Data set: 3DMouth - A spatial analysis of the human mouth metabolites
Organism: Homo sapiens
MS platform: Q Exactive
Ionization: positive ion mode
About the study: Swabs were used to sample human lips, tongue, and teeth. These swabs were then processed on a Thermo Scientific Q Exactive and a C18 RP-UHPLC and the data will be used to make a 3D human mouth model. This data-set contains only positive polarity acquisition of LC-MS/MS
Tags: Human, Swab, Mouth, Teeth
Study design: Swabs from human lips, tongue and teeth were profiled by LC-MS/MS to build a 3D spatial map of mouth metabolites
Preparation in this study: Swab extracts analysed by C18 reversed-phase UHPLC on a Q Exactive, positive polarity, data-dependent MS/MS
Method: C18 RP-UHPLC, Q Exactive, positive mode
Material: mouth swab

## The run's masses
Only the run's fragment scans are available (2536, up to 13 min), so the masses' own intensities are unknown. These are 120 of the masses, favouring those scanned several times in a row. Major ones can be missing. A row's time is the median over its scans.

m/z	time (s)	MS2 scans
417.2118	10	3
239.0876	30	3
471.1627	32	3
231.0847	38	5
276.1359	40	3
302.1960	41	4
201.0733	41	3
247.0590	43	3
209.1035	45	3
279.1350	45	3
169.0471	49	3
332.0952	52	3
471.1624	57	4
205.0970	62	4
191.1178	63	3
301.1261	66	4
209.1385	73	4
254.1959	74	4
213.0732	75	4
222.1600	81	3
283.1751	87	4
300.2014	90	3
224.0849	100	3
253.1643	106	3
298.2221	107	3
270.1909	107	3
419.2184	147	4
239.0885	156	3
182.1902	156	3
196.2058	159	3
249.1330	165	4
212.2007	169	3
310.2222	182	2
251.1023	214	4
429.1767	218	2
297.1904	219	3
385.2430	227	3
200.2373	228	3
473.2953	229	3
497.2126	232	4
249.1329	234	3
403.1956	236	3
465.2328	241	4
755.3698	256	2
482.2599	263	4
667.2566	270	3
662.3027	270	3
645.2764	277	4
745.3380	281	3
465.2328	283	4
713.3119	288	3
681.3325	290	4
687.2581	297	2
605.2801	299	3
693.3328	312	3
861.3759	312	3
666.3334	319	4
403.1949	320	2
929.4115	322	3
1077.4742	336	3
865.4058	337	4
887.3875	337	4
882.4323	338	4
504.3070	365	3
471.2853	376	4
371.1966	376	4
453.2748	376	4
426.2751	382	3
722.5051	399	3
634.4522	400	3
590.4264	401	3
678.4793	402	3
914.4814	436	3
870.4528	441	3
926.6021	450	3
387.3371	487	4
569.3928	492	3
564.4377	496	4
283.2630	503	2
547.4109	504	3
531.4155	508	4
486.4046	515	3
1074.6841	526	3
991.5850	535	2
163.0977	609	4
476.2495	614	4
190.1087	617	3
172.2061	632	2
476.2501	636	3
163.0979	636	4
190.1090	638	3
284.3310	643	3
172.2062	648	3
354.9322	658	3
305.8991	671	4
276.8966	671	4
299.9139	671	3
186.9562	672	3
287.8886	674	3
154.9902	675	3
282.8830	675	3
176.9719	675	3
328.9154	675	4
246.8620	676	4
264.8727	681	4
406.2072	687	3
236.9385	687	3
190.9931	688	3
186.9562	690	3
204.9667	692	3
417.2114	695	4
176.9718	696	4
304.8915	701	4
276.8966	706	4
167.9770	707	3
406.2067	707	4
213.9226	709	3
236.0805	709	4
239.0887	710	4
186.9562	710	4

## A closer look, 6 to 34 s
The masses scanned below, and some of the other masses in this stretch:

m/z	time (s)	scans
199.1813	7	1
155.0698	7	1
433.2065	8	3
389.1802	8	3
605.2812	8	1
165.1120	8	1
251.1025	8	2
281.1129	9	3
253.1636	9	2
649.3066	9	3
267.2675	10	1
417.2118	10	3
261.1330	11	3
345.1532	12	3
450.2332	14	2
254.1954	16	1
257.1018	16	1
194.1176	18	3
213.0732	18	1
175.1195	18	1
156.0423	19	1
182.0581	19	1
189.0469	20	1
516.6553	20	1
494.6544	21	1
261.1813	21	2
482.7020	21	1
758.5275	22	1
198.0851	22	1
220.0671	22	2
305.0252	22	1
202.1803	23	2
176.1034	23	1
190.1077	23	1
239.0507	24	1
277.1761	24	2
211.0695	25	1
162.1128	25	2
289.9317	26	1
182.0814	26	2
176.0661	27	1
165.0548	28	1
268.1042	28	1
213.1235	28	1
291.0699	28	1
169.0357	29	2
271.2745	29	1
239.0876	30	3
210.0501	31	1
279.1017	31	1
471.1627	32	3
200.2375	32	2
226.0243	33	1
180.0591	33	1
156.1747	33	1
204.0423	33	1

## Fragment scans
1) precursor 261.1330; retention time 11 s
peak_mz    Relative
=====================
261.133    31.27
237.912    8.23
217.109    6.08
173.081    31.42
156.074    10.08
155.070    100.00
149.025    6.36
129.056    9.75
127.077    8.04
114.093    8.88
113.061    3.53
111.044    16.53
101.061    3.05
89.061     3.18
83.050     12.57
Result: Reads as magnesium adduct ion (MgC12H19N3O2+). Estimated probability 0.65.

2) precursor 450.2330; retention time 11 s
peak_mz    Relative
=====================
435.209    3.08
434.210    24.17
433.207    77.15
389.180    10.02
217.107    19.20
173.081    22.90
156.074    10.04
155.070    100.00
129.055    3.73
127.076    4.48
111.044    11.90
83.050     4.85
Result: [M+NH4]+ of C20H32O10, probably 1,4,7,14,17,20-hexaoxacyclohexacosane-8,13,21,26-tetrone, O=C1CCCCC(=O)OCCOCCOC(=O)CCCCC(=O)OCCOCCO1. Estimated probability 0.74.
Structure candidates for C20H32O10 [M+NH4]+, most likely first: 74% 1,4,7,14,17,20-hexaoxacyclohexacosane-8,13,21,26-tetrone, O=C1CCCCC(=O)OCCOCCOC(=O)CCCCC(=O)OCCOCCO1; 26% not listed
Peak formulas, by exact mass: 83.050 = C5H7O+; 111.044 = C6H7O2+; 127.076 = C7H11O2+; 389.180 = C18H29O9+ (loss of C2H7NO); 433.207 = C20H33O10+ (loss of NH3)

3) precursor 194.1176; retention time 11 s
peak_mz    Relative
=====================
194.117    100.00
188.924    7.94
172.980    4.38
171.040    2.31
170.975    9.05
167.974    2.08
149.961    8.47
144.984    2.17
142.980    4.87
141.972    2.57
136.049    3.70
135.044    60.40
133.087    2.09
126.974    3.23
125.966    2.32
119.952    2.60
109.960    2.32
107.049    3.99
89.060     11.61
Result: Ion formula C11H16NO2+; adduct and structure open. This scan alone may not settle the call. Estimated probability 0.96.
Peak formulas, by exact mass: 107.049 = C7H7O+ (loss of C4H9NO); 135.044 = C8H7O2+ (loss of C3H9N); 194.117 = C11H16NO2+ precursor

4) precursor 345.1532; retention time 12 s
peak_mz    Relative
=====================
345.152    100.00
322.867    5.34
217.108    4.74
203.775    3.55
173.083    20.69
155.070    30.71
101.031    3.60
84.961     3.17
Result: Best ion formula, uncertain: C16H25O8+. Possibly formed in the source.

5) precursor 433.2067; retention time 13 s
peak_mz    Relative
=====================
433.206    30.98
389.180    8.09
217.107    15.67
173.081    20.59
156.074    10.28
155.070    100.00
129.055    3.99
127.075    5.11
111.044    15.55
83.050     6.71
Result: Tentatively 1,4,7,14,17,20-hexaoxacyclohexacosane-8,13,21,26-tetrone, O=C1CCCCC(=O)OCCOCCOC(=O)CCCCC(=O)OCCOCCO1 (C20H32O10, [M+H]+). Estimated probability 0.67.
Structure candidates for C20H32O10 [M+H]+, most likely first: 67% 1,4,7,14,17,20-hexaoxacyclohexacosane-8,13,21,26-tetrone, O=C1CCCCC(=O)OCCOCCOC(=O)CCCCC(=O)OCCOCCO1; 33% not listed
Peak formulas, by exact mass: 83.050 = C5H7O+; 111.044 = C6H7O2+; 127.075 = C7H11O2+; 389.180 = C18H29O9+ (loss of C2H4O); 433.206 = C20H33O10+ precursor

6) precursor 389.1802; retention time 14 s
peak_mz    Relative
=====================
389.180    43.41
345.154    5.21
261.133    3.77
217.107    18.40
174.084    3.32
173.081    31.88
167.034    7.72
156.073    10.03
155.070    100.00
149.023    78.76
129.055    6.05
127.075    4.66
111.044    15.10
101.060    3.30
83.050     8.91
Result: Tentatively 1,4,7,14,17-pentaoxacyclotricosane-8,13,18,23-tetrone, O=C1CCCCC(=O)OCCOC(=O)CCCCC(=O)OCCOCCO1 (C18H28O9, [M+H]+). Estimated probability 0.65.
Structure candidates for C18H28O9 [M+H]+, most likely first: 65% 1,4,7,14,17-pentaoxacyclotricosane-8,13,18,23-tetrone, O=C1CCCCC(=O)OCCOC(=O)CCCCC(=O)OCCOCCO1; 35% not listed
Peak formulas, by exact mass: 83.050 = C5H7O+; 111.044 = C6H7O2+; 127.075 = C7H11O2+; 129.055 = C6H9O3+; 149.023 = C8H5O3+; 167.034 = C8H7O4+; 345.154 = C16H25O8+ (loss of C2H4O); 389.180 = C18H29O9+ precursor

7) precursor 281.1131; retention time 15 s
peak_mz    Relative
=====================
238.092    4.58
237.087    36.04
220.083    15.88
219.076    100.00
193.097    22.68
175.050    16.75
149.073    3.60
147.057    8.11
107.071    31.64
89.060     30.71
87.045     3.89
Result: Best ion formula, uncertain: C13H17N2O5+. This scan alone may not settle the call. Estimated probability 0.64.
Structure candidates for C13H18N2O6 [M+H-H2O]+, most likely first: 18% Cc1ccc(NC(=O)OCCO)cc1NC(=O)OCCO; 82% not listed
Peak formulas, by exact mass: 89.060 = C4H9O2+ (loss of C9H8N2O3); 107.071 = C4H11O3+ (loss of C9H6N2O2); 175.050 = C9H7N2O2+ (loss of C4H10O3); 193.097 = C10H13N2O2+ (loss of C3H4O3); 219.076 = C11H11N2O3+ (loss of C2H6O2); 237.087 = C11H13N2O4+ (loss of C2H4O)

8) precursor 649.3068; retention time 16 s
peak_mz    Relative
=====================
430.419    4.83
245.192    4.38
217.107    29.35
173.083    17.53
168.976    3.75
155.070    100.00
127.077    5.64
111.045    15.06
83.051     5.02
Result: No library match. Formula: undetermined. Low-mass fragments fit 127.077 C7H11O2+, 111.045 C6H7O2+.

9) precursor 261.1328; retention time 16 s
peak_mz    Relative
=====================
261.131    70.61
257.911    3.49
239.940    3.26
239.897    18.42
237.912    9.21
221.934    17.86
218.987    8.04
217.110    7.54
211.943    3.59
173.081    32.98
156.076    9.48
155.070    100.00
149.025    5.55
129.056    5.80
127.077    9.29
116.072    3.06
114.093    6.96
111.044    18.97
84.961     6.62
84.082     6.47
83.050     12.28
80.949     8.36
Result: Reads as magnesium adduct ion (MgC12H19N3O2+). Estimated probability 0.65.

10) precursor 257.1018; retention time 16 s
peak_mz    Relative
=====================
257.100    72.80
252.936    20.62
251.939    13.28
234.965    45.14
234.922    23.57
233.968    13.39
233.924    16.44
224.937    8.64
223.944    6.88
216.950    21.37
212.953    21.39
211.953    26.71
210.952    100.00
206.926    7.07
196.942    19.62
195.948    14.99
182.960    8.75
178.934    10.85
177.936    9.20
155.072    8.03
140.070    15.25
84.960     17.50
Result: Best ion formula, uncertain: C10H18NaO6+. Another ion of the same compound would help confirm this. Much of the strong signal is not assigned to this ion.

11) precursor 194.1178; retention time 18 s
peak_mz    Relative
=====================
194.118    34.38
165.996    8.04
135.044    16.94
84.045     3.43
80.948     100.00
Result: Best ion formula, uncertain: C11H16NO2+. This scan alone may not settle the call. Much of the strong signal is not assigned to this ion.

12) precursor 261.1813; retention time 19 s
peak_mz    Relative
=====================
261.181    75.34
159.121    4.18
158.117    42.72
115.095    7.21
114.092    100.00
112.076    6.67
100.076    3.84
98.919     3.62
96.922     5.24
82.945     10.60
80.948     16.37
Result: Likely formula C12H24N2O4 ([M+H]+, ion C12H25N2O4+). Estimated probability 0.95.
Peak formulas, by exact mass: 112.076 = C6H10NO+ (loss of C6H15NO3); 114.092 = C6H12NO+ (loss of C6H13NO3); 158.117 = C8H16NO2+ (loss of C4H9NO2); 261.181 = C12H25N2O4+ precursor

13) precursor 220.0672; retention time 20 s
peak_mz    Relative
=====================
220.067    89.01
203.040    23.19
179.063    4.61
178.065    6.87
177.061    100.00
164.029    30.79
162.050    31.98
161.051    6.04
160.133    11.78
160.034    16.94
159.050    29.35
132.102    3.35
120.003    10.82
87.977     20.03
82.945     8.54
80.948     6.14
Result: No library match. Formula: undetermined. Mass differences fit NH3 to 203.040, HNCO to 177.061.

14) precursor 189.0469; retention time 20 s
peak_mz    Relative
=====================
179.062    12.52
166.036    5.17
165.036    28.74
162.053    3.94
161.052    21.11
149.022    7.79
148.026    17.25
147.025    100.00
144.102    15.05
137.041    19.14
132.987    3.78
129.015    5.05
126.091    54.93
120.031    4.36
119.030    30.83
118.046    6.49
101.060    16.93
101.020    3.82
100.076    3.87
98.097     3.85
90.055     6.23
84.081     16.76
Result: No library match. Formula: undetermined. Mass differences fit CO to 161.052. Low-mass fragments fit 90.055 C3H8NO2+.

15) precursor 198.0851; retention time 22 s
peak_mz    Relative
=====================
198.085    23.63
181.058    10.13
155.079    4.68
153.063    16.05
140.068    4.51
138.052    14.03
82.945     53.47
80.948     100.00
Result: Citrulline, NC(=O)NCCCC(N)C(=O)O; C6H13N3O3, [M+Na]+. No standard was run. Much of the strong signal is not assigned to this ion.

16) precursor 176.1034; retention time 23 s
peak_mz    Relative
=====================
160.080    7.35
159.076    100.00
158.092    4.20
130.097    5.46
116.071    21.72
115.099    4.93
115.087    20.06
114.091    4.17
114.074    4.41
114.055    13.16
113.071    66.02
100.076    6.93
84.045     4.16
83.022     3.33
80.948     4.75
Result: [M+H]+ of C6H13N3O3. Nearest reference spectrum Citrulline, N=C(O)NCCCC(N)C(=O)O; the fit is partial, so an isomer is as likely.
Peak formulas, by exact mass: 113.071 = C5H9N2O+ (loss of CH5NO2); 114.055 = C5H8NO2+ (loss of CH6N2O); 115.087 = C5H11N2O+ (loss of CH3NO2); 116.071 = C5H10NO2+ (loss of CH4N2O); 159.076 = C6H11N2O3+ (loss of NH3)

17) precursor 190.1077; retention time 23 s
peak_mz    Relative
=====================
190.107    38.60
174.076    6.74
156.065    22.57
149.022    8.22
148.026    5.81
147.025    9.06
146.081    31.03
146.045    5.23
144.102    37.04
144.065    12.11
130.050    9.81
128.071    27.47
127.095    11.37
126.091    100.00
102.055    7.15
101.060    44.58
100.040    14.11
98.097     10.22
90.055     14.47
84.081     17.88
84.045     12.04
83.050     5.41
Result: Ion formula C8H16NO4+; adduct and structure open. Estimated probability 1.00.
Peak formulas, by exact mass: 83.050 = C5H7O+ (loss of C3H9NO3); 84.045 = C4H6NO+ (loss of C4H10O3); 84.081 = C5H10N+ (loss of C3H6O4); 90.055 = C3H8NO2+ (loss of C5H8O2); 98.097 = C6H12N+ (loss of C2H4O4); 100.040 = C4H6NO2+ (loss of C4H10O2); 101.060 = C5H9O2+ (loss of C3H7NO2); 102.055 = C4H8NO2+ (loss of C4H8O2); 126.091 = C7H12NO+ (loss of CH2O2 + H2O); 128.071 = C6H10NO2+ (loss of C2H6O2); 130.050 = C5H8NO3+ (loss of C3H8O); 144.065 = C6H10NO3+ (loss of C2H6O); 144.102 = C7H14NO2+ (loss of CH2O2); 146.045 = C5H8NO4+ (loss of C3H8); 146.081 = C6H12NO3+ (loss of C2H4O); 156.065 = C7H10NO3+; 174.076 = C7H12NO4+ (loss of CH4); 190.107 = C8H16NO4+ precursor

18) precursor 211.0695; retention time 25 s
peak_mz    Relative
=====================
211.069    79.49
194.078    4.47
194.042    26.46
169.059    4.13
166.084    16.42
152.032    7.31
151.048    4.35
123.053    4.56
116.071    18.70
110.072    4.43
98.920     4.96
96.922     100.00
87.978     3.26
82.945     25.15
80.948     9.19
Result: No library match. Formula: undetermined. Mass differences fit NH3 to 194.042. Low-mass fragments fit 116.071 C5H10NO2+.

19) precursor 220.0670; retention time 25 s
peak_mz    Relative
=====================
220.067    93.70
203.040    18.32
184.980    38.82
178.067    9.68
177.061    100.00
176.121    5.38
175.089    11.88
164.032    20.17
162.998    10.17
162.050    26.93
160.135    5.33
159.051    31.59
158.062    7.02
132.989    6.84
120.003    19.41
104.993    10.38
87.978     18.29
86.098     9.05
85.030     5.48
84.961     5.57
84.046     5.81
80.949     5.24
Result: Elutes with scan 15, and together they fit one molecule, C6H13N3O3, as [M+Na]+ there and [M+2Na-H]+ here. From this scan alone: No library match. Formula: undetermined. Mass differences fit NH3 to 203.040, HNCO to 177.061. Low-mass fragments fit 86.098 C5H12N+, 85.030 C4H5O2+, 84.046 C4H6NO+.

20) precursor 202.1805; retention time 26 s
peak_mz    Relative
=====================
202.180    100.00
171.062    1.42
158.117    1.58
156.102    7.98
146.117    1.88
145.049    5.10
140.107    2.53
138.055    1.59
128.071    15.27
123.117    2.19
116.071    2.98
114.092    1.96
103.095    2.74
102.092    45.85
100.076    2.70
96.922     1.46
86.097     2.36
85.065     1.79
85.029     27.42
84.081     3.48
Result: Tentatively 4-Hydroxy-1-(2-hydroxyethyl)-2,2,6,6-tetramethylpiperidine, CC1(C)CC(O)CC(C)(C)N1CCO (C11H23NO2, [M+H]+). Estimated probability 0.64.
Structure candidates for C11H23NO2 [M+H]+, most likely first: 64% 4-Hydroxy-1-(2-hydroxyethyl)-2,2,6,6-tetramethylpiperidine, CC1(C)CC(O)CC(C)(C)N1CCO; 36% not listed
Peak formulas, by exact mass: 84.081 = C5H10N+ (loss of C6H14O2); 85.029 = C4H5O2+; 86.097 = C5H12N+ (loss of C6H12O2); 100.076 = C5H10NO+ (loss of C6H14O); 102.092 = C5H12NO+ (loss of C6H12O); 114.092 = C6H12NO+ (loss of C5H12O); 116.071 = C5H10NO2+ (loss of C6H14); 123.117 = C9H15+; 140.107 = C8H14NO+; 146.117 = C7H16NO2+ (loss of C4H8); 202.180 = C11H24NO2+ precursor

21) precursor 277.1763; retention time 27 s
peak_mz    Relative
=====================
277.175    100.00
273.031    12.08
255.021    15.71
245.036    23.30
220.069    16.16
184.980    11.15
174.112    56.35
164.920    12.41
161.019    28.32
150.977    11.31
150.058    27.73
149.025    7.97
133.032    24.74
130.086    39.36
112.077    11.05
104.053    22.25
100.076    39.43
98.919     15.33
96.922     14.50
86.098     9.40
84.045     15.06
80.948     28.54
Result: Ion formula C12H25N2O5+; adduct and structure open. This scan alone may not settle the call.

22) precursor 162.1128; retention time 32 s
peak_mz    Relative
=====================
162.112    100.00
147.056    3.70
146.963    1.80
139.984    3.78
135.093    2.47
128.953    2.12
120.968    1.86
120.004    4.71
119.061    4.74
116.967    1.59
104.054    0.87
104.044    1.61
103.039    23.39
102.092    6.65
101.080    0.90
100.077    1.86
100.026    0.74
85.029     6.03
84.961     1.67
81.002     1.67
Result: Ion formula C7H16NO3+; adduct and structure open. Estimated probability 1.00.
Peak formulas, by exact mass: 85.029 = C4H5O2+; 100.077 = C5H10NO+ (loss of C2H6O2); 102.092 = C5H12NO+ (loss of C2H4O2); 103.039 = C4H7O3+ (loss of C3H9N); 162.112 = C7H16NO3+ precursor

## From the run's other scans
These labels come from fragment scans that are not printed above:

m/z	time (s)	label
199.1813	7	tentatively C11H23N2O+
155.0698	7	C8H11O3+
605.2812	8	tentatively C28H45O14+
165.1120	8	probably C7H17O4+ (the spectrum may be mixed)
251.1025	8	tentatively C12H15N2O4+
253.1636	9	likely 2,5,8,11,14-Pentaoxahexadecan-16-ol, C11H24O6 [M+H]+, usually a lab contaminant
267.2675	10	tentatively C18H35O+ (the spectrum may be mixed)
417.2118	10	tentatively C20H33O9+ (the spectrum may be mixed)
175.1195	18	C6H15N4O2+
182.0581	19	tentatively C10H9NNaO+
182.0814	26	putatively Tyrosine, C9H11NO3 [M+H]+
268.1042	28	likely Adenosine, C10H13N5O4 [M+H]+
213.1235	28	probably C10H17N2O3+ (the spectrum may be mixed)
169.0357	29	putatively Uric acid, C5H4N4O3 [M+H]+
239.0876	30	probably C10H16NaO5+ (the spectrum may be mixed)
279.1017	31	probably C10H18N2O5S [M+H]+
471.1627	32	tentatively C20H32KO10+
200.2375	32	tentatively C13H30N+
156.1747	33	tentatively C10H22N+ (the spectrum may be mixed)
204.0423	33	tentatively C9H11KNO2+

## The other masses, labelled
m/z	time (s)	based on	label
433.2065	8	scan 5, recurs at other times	tentatively 1,4,7,14,17,20-hexaoxacyclohexacosane-8,13,21,26-tetrone, C20H32O10 [M+H]+, usually a lab contaminant (perhaps background, or a peak's tail)
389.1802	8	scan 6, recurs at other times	tentatively 1,4,7,14,17-pentaoxacyclotricosane-8,13,18,23-tetrone, C18H28O9 [M+H]+, usually a lab contaminant (perhaps background, or a peak's tail)
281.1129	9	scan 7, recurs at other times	tentatively C13H17N2O5+ (perhaps background, or a peak's tail)
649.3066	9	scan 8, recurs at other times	unknown (perhaps background, or a peak's tail)
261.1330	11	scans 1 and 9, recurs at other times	probably a magnesium adduct ion (perhaps background, or a peak's tail)
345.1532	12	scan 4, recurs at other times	tentatively C16H25O8+ (perhaps background, or a peak's tail)
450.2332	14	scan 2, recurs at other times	likely 1,4,7,14,17,20-hexaoxacyclohexacosane-8,13,21,26-tetrone, C20H32O10 [M+NH4]+, usually a lab contaminant (perhaps background, or a peak's tail)
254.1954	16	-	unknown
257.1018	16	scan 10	tentatively C10H18NaO6+ (the spectrum may be mixed)
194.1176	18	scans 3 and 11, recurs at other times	probably C11H16NO2+ (perhaps background, or a peak's tail)
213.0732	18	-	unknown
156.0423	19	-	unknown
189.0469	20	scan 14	unknown
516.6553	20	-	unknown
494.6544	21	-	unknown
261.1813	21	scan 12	probably C12H24N2O4 [M+H]+
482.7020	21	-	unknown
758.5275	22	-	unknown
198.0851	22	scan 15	likely Citrulline, C6H13N3O3 [M+Na]+ (the spectrum may be mixed)
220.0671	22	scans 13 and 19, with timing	probably [M+2Na-H]+ of the molecule that gives 198.0851 (likely Citrulline)
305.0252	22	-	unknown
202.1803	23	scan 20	tentatively 4-Hydroxy-1-(2-hydroxyethyl)-2,2,6,6-tetramethylpiperidine, C11H23NO2 [M+H]+, usually a lab contaminant
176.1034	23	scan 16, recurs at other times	tentatively Citrulline or an isomer, C6H13N3O3 [M+H]+ (perhaps background, or a peak's tail)
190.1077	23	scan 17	C8H16NO4+
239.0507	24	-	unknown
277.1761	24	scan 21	probably C12H25N2O5+
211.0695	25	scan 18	unknown
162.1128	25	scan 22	C7H16NO3+
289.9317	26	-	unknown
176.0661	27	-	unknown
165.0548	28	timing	probably [M+H-NH3]+ of the molecule that gives 182.0814 (putatively Tyrosine)
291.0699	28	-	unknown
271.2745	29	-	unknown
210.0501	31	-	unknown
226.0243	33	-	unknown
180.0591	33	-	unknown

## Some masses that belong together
- At 22 s, 2 masses probably come from one molecule, likely Citrulline (C6H13N3O3): 198.0851 [M+Na]+ and 220.0671 [M+2Na-H]+.
- At 26 s, 2 masses probably come from one molecule, putatively Tyrosine (C9H11NO3): 182.0814 [M+H]+ and 165.0548 [M+H-NH3]+.